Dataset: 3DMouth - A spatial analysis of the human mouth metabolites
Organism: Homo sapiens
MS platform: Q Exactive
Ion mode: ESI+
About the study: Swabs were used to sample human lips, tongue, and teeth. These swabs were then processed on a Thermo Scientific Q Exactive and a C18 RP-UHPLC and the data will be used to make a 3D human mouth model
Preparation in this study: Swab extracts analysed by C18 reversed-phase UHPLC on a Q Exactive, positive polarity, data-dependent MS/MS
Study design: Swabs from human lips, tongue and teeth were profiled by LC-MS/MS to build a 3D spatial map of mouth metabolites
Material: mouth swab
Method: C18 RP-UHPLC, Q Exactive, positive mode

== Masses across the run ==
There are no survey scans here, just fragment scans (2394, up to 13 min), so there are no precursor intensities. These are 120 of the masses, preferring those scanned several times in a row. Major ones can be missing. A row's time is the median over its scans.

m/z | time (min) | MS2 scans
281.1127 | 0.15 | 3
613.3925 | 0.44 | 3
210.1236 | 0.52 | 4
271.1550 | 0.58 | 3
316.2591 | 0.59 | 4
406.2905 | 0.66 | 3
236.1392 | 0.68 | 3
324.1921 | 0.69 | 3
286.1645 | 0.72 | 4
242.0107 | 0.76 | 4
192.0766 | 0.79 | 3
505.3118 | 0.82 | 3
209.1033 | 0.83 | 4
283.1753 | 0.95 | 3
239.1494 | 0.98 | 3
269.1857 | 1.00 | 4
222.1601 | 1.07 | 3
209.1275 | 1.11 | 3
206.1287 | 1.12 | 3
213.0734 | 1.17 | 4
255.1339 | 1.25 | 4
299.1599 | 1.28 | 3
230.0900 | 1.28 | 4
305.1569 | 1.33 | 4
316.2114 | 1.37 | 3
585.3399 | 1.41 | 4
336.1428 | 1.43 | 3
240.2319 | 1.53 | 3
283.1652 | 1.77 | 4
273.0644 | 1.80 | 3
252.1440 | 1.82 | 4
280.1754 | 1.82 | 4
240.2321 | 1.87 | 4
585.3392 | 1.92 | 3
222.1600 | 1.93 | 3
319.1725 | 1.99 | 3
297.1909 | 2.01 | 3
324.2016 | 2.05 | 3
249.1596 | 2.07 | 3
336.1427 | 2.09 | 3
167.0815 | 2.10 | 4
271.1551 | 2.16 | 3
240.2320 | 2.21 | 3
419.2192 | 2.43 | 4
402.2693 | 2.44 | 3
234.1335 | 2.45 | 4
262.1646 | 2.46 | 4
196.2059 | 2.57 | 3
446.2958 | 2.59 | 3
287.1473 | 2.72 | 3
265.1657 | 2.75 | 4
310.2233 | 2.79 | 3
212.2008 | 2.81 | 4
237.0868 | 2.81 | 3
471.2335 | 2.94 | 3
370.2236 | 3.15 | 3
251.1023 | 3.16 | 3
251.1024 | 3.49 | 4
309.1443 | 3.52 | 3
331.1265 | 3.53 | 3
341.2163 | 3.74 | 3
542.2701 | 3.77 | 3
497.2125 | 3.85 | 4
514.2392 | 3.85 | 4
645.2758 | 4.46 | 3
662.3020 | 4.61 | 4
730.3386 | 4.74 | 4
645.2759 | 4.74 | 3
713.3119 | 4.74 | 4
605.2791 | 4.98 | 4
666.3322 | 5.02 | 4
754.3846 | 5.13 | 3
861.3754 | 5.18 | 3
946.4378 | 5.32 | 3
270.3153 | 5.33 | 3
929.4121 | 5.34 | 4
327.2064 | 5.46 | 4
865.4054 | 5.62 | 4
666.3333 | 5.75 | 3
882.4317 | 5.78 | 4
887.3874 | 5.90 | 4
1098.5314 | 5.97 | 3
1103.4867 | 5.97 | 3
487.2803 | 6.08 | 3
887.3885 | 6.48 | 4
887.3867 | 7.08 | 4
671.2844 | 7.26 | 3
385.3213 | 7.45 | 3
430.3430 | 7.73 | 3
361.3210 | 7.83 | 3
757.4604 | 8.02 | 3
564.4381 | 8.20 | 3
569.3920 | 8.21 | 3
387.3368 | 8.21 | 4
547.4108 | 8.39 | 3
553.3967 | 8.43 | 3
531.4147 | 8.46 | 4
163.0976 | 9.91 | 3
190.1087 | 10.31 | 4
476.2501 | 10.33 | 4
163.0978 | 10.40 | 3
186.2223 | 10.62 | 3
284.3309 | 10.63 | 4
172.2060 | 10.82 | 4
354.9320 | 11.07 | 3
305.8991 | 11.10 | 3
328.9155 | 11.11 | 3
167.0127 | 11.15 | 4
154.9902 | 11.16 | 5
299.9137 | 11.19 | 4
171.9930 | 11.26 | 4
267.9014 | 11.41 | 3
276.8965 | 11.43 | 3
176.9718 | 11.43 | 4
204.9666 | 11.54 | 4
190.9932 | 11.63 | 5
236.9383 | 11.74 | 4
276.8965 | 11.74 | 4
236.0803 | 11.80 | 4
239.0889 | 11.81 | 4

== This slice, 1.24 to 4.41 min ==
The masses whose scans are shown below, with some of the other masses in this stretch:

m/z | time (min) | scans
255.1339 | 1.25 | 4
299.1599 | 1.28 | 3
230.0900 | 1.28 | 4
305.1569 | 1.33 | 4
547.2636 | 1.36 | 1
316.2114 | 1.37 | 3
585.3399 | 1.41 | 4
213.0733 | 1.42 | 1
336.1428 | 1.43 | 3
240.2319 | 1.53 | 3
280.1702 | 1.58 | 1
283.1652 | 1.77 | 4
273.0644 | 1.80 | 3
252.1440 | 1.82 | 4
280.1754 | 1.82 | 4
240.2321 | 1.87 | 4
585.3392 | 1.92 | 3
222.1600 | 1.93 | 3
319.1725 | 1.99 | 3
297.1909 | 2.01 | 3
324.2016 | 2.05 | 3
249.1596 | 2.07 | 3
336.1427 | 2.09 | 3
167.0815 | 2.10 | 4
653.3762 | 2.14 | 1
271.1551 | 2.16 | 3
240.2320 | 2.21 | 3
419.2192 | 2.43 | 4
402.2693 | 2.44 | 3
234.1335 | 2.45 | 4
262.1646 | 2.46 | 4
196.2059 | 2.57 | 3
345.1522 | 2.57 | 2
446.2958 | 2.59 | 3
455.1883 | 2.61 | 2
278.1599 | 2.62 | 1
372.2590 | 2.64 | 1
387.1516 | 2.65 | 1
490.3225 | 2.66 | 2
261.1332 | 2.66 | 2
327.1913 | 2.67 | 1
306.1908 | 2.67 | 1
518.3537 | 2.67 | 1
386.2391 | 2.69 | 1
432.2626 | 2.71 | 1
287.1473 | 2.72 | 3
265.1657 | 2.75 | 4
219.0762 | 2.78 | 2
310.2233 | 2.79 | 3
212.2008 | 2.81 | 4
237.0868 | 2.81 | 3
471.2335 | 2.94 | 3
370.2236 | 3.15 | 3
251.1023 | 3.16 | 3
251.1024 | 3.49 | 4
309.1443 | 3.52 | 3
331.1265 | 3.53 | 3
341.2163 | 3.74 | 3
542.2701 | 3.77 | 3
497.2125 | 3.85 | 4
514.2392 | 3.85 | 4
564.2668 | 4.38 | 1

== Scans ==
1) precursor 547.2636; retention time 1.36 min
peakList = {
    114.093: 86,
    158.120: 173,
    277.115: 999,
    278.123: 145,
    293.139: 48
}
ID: Fragments with one fitting formula: 158.120 C8H16NO2+. Ranked ion formulas (unconfirmed): C26H40N2NaO9+ 0.21. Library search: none.

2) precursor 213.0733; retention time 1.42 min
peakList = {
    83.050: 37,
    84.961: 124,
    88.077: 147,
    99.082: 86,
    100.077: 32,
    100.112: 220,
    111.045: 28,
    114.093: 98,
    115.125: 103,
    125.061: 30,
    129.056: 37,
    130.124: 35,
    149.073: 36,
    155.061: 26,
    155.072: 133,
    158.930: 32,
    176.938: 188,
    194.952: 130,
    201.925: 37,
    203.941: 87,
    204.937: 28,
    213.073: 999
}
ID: Best ion formula, uncertain: C8H14NaO5+. This scan alone may not settle the call.

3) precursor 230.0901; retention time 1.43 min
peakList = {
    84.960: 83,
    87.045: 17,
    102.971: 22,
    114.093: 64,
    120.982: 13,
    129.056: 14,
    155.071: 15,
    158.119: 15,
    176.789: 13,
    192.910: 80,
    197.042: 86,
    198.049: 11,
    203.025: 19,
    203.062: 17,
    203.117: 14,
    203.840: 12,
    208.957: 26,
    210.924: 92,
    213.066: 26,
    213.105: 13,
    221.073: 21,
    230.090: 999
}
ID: The ion is C10H13N3NaO2+. This ion alone may not settle the call.

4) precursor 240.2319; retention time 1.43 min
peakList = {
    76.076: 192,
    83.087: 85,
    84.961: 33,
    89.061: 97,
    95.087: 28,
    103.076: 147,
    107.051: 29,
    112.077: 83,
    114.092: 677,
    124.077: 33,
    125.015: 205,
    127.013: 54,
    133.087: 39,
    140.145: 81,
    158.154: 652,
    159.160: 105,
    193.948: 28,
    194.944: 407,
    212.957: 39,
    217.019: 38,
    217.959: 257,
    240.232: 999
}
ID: Ion C15H30NO+, likely [M+H]+ of C15H29NO; structure open.
Possible structures for C15H29NO [M+H]+ (probability): 1-(dicyclohexylamino)propan-2-ol, CC(O)CN(C1CCCCC1)C1CCCCC1 10% | other 90%
Annotated peaks: 76.076 = C3H10NO+ | 83.087 = C6H11+ | 95.087 = C7H11+ | 112.077 = C6H10NO+ | 114.092 = C6H12NO+ | 140.145 = C9H18N+ | 158.154 = C9H20NO+ | 240.232 = C15H30NO+ precursor

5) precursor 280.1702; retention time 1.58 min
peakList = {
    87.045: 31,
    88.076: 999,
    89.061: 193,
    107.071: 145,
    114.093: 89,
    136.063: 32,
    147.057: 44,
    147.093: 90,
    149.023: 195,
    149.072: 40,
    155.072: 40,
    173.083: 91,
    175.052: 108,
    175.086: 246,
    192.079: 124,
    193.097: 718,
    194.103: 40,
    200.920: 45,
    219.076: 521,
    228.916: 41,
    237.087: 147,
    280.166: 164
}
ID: Fragments with one fitting formula: 89.061 C4H9O2+, 88.076 C4H10NO+. No confident formula. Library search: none.

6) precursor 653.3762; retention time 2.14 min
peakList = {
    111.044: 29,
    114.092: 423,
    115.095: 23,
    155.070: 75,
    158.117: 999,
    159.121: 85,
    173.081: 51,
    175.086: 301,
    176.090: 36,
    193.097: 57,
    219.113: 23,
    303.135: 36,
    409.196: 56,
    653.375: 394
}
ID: Ranked ion formulas (unconfirmed): C35H54N2NaO8+ 0.15. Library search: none.

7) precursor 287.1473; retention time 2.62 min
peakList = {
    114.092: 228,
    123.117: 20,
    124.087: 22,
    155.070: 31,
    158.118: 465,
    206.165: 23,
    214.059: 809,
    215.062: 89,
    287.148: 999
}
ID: Best ion formula, uncertain: C13H20N4NaO2+. This ion alone may not settle the call.
Annotated peaks: 114.092 = C6H12NO+ | 158.118 = C8H16NO2+ | 214.059 = C9H9N3NaO2+ | 287.148 = C13H20N4NaO2+ precursor

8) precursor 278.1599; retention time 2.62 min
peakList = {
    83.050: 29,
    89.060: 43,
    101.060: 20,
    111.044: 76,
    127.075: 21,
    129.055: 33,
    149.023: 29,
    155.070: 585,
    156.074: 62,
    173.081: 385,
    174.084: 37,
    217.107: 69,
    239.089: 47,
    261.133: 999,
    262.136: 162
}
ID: Tentatively 1,4,7,10-tetraoxacyclohexadecane-11,16-dione, O=C1CCCCC(=O)OCCOCCOCCO1 (C12H20O6, [M+NH4]+).
Possible structures for C12H20O6 [M+NH4]+ (probability): 1,4,7,10-tetraoxacyclohexadecane-11,16-dione, O=C1CCCCC(=O)OCCOCCOCCO1 61% | other 39%
Annotated peaks: 89.060 = C4H9O2+ | 111.044 = C6H7O2+ | 217.107 = C10H17O5+ | 261.133 = C12H21O6+

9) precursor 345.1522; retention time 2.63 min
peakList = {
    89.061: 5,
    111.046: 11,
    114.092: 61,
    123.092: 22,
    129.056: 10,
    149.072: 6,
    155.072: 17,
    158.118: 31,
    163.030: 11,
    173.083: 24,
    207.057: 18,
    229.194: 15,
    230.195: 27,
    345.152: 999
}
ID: Best ion formula, uncertain: C14H26NaO8+. This scan alone may not settle the call.

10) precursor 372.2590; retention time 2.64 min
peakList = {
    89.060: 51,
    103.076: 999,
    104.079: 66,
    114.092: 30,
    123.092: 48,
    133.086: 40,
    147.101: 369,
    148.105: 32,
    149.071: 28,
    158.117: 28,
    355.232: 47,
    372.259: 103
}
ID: [M+NH4]+ of C16H34O8, probably COCCOCCOCCOCCOCCOCCOCCOC.
Possible structures for C16H34O8 [M+NH4]+ (probability): COCCOCCOCCOCCOCCOCCOCCOC 80% | other 20%
Annotated peaks: 89.060 = C4H9O2+ (*COCCOC) | 103.076 = C5H11O2+ (*CCOCCOC) | 133.086 = C6H13O3+ (*COCCOCCOC) | 147.101 = C7H15O3+ (*CCOCCOCCOC) | 355.232 = C16H35O8+ | 372.259 = C16H38NO8+ precursor

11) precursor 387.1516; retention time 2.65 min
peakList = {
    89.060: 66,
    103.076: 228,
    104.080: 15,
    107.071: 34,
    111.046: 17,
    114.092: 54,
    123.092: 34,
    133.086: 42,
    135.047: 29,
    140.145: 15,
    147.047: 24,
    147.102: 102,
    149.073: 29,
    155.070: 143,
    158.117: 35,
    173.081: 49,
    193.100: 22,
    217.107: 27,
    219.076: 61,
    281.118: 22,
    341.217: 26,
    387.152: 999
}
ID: Best ion formula, uncertain: C18H24N2NaO6+. This ion alone may not settle the call.
Annotated peaks: 89.060 = C4H9O2+ | 103.076 = C5H11O2+ | 107.071 = C4H11O3+ | 111.046 = C6H7O2+ | 114.092 = C6H12NO+ | 123.092 = C7H11N2+ | 133.086 = C6H13O3+ | 140.145 = C9H18N+ | 147.102 = C7H15O3+ | 149.073 = C8H9N2O+ | 158.117 = C8H16NO2+ | 281.118 = C16H18NaO3+ | 387.152 = C18H24N2NaO6+ precursor

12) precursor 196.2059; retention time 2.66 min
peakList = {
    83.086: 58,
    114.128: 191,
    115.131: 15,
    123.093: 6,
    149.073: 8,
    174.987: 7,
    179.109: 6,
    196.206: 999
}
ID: [M+H]+ of C13H25N, probably N,N-Dicyclohexylmethylamine, CN(C1CCCCC1)C1CCCCC1.
Possible structures for C13H25N [M+H]+ (probability): N,N-Dicyclohexylmethylamine, CN(C1CCCCC1)C1CCCCC1 88% | N-hept-6-enylcyclohexanamine, C=CCCCCCNC1CCCCC1 5% | other 7%
Annotated peaks: 83.086 = C6H11+ (*C1CCCCC1) | 114.128 = C7H16N+ (*N(C)C1CCCCC1) | 196.206 = C13H26N+ precursor

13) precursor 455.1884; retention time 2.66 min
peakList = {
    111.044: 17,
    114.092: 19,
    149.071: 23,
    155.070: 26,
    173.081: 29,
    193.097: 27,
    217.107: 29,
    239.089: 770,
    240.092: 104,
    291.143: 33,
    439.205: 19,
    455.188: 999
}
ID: Best ion formula, uncertain: C20H32NaO10+.

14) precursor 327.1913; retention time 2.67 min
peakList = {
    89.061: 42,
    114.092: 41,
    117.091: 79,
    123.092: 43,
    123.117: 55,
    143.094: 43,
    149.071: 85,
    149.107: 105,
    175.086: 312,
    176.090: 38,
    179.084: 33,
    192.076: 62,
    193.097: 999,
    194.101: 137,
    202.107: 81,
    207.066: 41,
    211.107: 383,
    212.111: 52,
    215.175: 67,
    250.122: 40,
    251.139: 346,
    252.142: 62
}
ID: Ranked ion formulas (unconfirmed): C16H27N2O5+ 0.30. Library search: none.

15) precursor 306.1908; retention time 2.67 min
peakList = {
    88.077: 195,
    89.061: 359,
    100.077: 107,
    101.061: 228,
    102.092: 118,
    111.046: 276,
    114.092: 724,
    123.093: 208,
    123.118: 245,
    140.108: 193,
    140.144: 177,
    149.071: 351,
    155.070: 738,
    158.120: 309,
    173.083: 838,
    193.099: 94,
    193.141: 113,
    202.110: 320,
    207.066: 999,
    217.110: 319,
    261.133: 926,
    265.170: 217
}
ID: Losses from the precursor: C2H7N to 261.133. Fragments with one fitting formula: 140.144 C9H18N+, 123.118 C9H15+, 123.093 C7H11N2+, 89.061 C4H9O2+, 88.077 C4H10NO+. No confident formula. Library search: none.

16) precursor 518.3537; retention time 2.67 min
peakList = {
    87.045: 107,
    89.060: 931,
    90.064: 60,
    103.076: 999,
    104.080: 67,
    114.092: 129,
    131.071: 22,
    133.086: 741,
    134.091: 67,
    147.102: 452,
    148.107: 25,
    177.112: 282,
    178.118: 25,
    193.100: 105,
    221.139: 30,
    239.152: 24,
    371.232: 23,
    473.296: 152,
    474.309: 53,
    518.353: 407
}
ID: Losses from the precursor: C2H7N to 473.296. Fragments with one fitting formula: 89.060 C4H9O2+, 87.045 C4H7O2+. No confident formula. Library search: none.

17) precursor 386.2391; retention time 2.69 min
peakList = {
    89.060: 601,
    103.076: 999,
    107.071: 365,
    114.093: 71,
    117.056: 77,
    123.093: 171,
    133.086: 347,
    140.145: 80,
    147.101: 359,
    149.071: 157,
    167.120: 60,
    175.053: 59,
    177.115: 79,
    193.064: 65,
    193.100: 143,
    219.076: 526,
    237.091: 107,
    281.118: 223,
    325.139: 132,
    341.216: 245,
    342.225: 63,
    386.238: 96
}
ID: Best ion formula, uncertain: C16H36NO9+.
Possible structures for C16H32O9 [M+NH4]+ (probability): COCCOCCOCCOCCOCCOCCOCCC(=O)O 10% | COCCOCCOCCOCCOCCOCCOCCOC=O 5% | other 85%
Annotated peaks: 89.060 = C4H9O2+ | 103.076 = C5H11O2+ | 107.071 = C4H11O3+ | 117.056 = C5H9O3+ | 133.086 = C6H13O3+ | 147.101 = C7H15O3+ | 193.100 = C15H13+ | 341.216 = C15H33O8+ | 386.238 = C16H36NO9+ precursor

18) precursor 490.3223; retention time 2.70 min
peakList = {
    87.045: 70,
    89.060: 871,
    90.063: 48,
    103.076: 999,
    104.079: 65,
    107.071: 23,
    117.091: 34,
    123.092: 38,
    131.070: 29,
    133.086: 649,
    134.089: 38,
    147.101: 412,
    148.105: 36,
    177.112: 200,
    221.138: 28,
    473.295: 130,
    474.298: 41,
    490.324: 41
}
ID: [M+NH4]+ of C21H44O11, probably COCCOCCOCCOCCOCCOCCOCCOCCOCCOCCO. Likely class: Organooxygen compounds.
Possible structures for C21H44O11 [M+NH4]+ (probability): COCCOCCOCCOCCOCCOCCOCCOCCOCCOCCO 75% | other 25%
Annotated peaks: 87.045 = C4H7O2+ | 89.060 = C4H9O2+ | 103.076 = C5H11O2+ (*CCOCCOC) | 133.086 = C6H13O3+ | 147.101 = C7H15O3+ (*CCOCCOCCOC) | 177.112 = C8H17O4+ | 473.295 = C21H45O11+ | 490.324 = C21H48NO11+ precursor

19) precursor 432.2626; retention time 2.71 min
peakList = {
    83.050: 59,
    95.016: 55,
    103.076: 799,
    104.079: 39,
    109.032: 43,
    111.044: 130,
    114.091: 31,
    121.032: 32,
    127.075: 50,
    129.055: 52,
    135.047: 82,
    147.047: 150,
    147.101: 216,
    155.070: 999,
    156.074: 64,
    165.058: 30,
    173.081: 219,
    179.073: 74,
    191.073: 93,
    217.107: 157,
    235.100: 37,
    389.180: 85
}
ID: No confident formula. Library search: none.

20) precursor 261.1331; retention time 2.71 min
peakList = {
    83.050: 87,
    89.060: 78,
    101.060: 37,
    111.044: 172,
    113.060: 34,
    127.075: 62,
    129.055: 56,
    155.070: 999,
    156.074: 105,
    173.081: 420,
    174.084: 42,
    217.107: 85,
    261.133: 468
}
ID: Reads as magnesium adduct ion (MgC12H19N3O2+).

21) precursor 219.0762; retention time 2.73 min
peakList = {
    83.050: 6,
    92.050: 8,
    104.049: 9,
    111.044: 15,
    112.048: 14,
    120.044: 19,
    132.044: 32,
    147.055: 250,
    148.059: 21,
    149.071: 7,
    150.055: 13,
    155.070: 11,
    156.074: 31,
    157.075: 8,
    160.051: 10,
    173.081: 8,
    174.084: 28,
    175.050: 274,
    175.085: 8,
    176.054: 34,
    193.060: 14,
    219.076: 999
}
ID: Ion C11H11N2O3+, likely [M+H]+ of C11H10N2O3; structure open.
Annotated peaks: 111.044 = C6H7O2+ | 120.044 = C7H6NO+ | 132.044 = C8H6NO+ | 147.055 = C8H7N2O+ | 150.055 = C8H8NO2+ | 175.050 = C9H7N2O2+ | 193.060 = C9H9N2O3+ | 219.076 = C11H11N2O3+ precursor

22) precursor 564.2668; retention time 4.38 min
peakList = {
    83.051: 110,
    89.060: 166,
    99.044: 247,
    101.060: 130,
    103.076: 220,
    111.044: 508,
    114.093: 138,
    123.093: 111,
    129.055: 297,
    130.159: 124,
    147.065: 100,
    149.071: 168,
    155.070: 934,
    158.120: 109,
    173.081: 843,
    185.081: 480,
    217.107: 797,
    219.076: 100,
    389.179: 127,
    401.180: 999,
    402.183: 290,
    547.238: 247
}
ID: Ion C25H42NO13+, likely [M+NH4]+ of C25H38O13; structure open.
Annotated peaks: 83.051 = C5H7O+ | 89.060 = C4H9O2+ | 99.044 = C5H7O2+ | 101.060 = C5H9O2+ | 103.076 = C5H11O2+ | 111.044 = C6H7O2+ | 129.055 = C6H9O3+ | 147.065 = C6H11O4+ | 158.120 = C8H16NO2+ | 185.081 = C9H13O4+ | 217.107 = C10H17O5+ | 389.179 = C18H29O9+ | 401.180 = C19H29O9+ | 547.238 = C25H39O13+

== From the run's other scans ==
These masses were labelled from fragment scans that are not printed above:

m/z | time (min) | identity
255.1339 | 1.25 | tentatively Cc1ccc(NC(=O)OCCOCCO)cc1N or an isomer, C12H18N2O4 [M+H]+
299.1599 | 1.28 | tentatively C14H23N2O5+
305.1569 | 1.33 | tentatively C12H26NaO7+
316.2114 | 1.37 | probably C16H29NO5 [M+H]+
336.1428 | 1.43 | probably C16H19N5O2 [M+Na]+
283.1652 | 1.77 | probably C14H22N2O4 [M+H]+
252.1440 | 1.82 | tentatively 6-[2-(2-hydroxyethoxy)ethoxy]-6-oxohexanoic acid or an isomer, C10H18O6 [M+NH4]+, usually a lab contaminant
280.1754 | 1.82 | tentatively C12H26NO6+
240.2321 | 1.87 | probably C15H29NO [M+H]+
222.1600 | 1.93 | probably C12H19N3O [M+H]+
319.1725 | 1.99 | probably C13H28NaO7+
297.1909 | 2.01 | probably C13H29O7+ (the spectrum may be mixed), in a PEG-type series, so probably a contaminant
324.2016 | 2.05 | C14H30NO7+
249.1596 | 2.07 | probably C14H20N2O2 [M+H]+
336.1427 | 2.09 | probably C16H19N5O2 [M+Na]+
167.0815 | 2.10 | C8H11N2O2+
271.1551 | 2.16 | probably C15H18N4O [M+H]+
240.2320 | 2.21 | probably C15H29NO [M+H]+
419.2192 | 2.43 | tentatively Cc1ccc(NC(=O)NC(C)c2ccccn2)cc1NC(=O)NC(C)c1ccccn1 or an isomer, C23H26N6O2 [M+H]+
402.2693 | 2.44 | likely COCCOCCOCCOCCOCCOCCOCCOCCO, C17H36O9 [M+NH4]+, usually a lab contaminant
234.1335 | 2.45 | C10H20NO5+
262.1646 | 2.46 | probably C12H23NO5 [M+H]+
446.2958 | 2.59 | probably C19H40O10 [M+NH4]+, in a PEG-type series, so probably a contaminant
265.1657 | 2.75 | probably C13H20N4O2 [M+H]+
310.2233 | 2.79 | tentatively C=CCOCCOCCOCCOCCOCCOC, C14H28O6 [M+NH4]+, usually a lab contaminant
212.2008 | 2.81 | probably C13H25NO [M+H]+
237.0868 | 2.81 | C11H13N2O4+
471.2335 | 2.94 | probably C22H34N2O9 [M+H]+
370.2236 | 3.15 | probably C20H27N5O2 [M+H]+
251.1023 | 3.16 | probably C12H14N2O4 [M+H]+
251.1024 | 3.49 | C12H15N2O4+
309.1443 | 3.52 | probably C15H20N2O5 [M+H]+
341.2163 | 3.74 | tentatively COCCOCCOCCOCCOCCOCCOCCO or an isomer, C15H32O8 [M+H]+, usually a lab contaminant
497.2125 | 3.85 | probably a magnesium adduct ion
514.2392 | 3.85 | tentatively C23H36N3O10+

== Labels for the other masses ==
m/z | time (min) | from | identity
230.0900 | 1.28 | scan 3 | probably C10H13N3NaO2+
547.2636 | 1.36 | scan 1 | no label
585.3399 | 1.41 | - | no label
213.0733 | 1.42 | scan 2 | tentatively C8H14NaO5+
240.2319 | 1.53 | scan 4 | probably C15H29NO [M+H]+
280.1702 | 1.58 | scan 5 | no label
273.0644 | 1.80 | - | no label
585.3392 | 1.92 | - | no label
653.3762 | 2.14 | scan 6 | no label
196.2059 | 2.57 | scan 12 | likely N,N-Dicyclohexylmethylamine, C13H25N [M+H]+, usually a lab contaminant
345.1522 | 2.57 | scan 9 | tentatively C14H26NaO8+
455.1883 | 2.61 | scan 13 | tentatively C20H32NaO10+
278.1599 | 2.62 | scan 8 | tentatively 1,4,7,10-tetraoxacyclohexadecane-11,16-dione, C12H20O6 [M+NH4]+, usually a lab contaminant
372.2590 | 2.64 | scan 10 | likely COCCOCCOCCOCCOCCOCCOCCOC, C16H34O8 [M+NH4]+, usually a lab contaminant
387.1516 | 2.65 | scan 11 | tentatively C18H24N2NaO6+
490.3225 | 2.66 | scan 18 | likely COCCOCCOCCOCCOCCOCCOCCOCCOCCOCCO, C21H44O11 [M+NH4]+, usually a lab contaminant
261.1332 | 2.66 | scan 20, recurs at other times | probably a magnesium adduct ion (perhaps background, or a peak's tail)
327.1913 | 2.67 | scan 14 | no label
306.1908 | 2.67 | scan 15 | no label
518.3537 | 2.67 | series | probably a PEG-type polymer or detergent, one of a series with steps of C2H4O
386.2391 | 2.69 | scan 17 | tentatively C16H36NO9+
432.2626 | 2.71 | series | probably a PEG-type polymer or detergent, one of a series with steps of C2H4O
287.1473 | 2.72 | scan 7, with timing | probably [M+Na]+ of the molecule that gives 265.1657 (C13H20N4O2)
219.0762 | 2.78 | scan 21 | probably C11H10N2O3 [M+H]+
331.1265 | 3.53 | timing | probably [M+Na]+ of the molecule that gives 309.1443 (C15H20N2O5)
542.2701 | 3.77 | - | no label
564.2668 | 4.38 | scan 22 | probably C25H38O13 [M+NH4]+

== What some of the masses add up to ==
- At 2.75 min, 2 masses probably come from one molecule, C13H20N4O2: 265.1657 [M+H]+ and 287.1473 [M+Na]+.
- At 3.52 min, 2 masses probably come from one molecule, C15H20N2O5: 309.1443 [M+H]+ and 331.1265 [M+Na]+.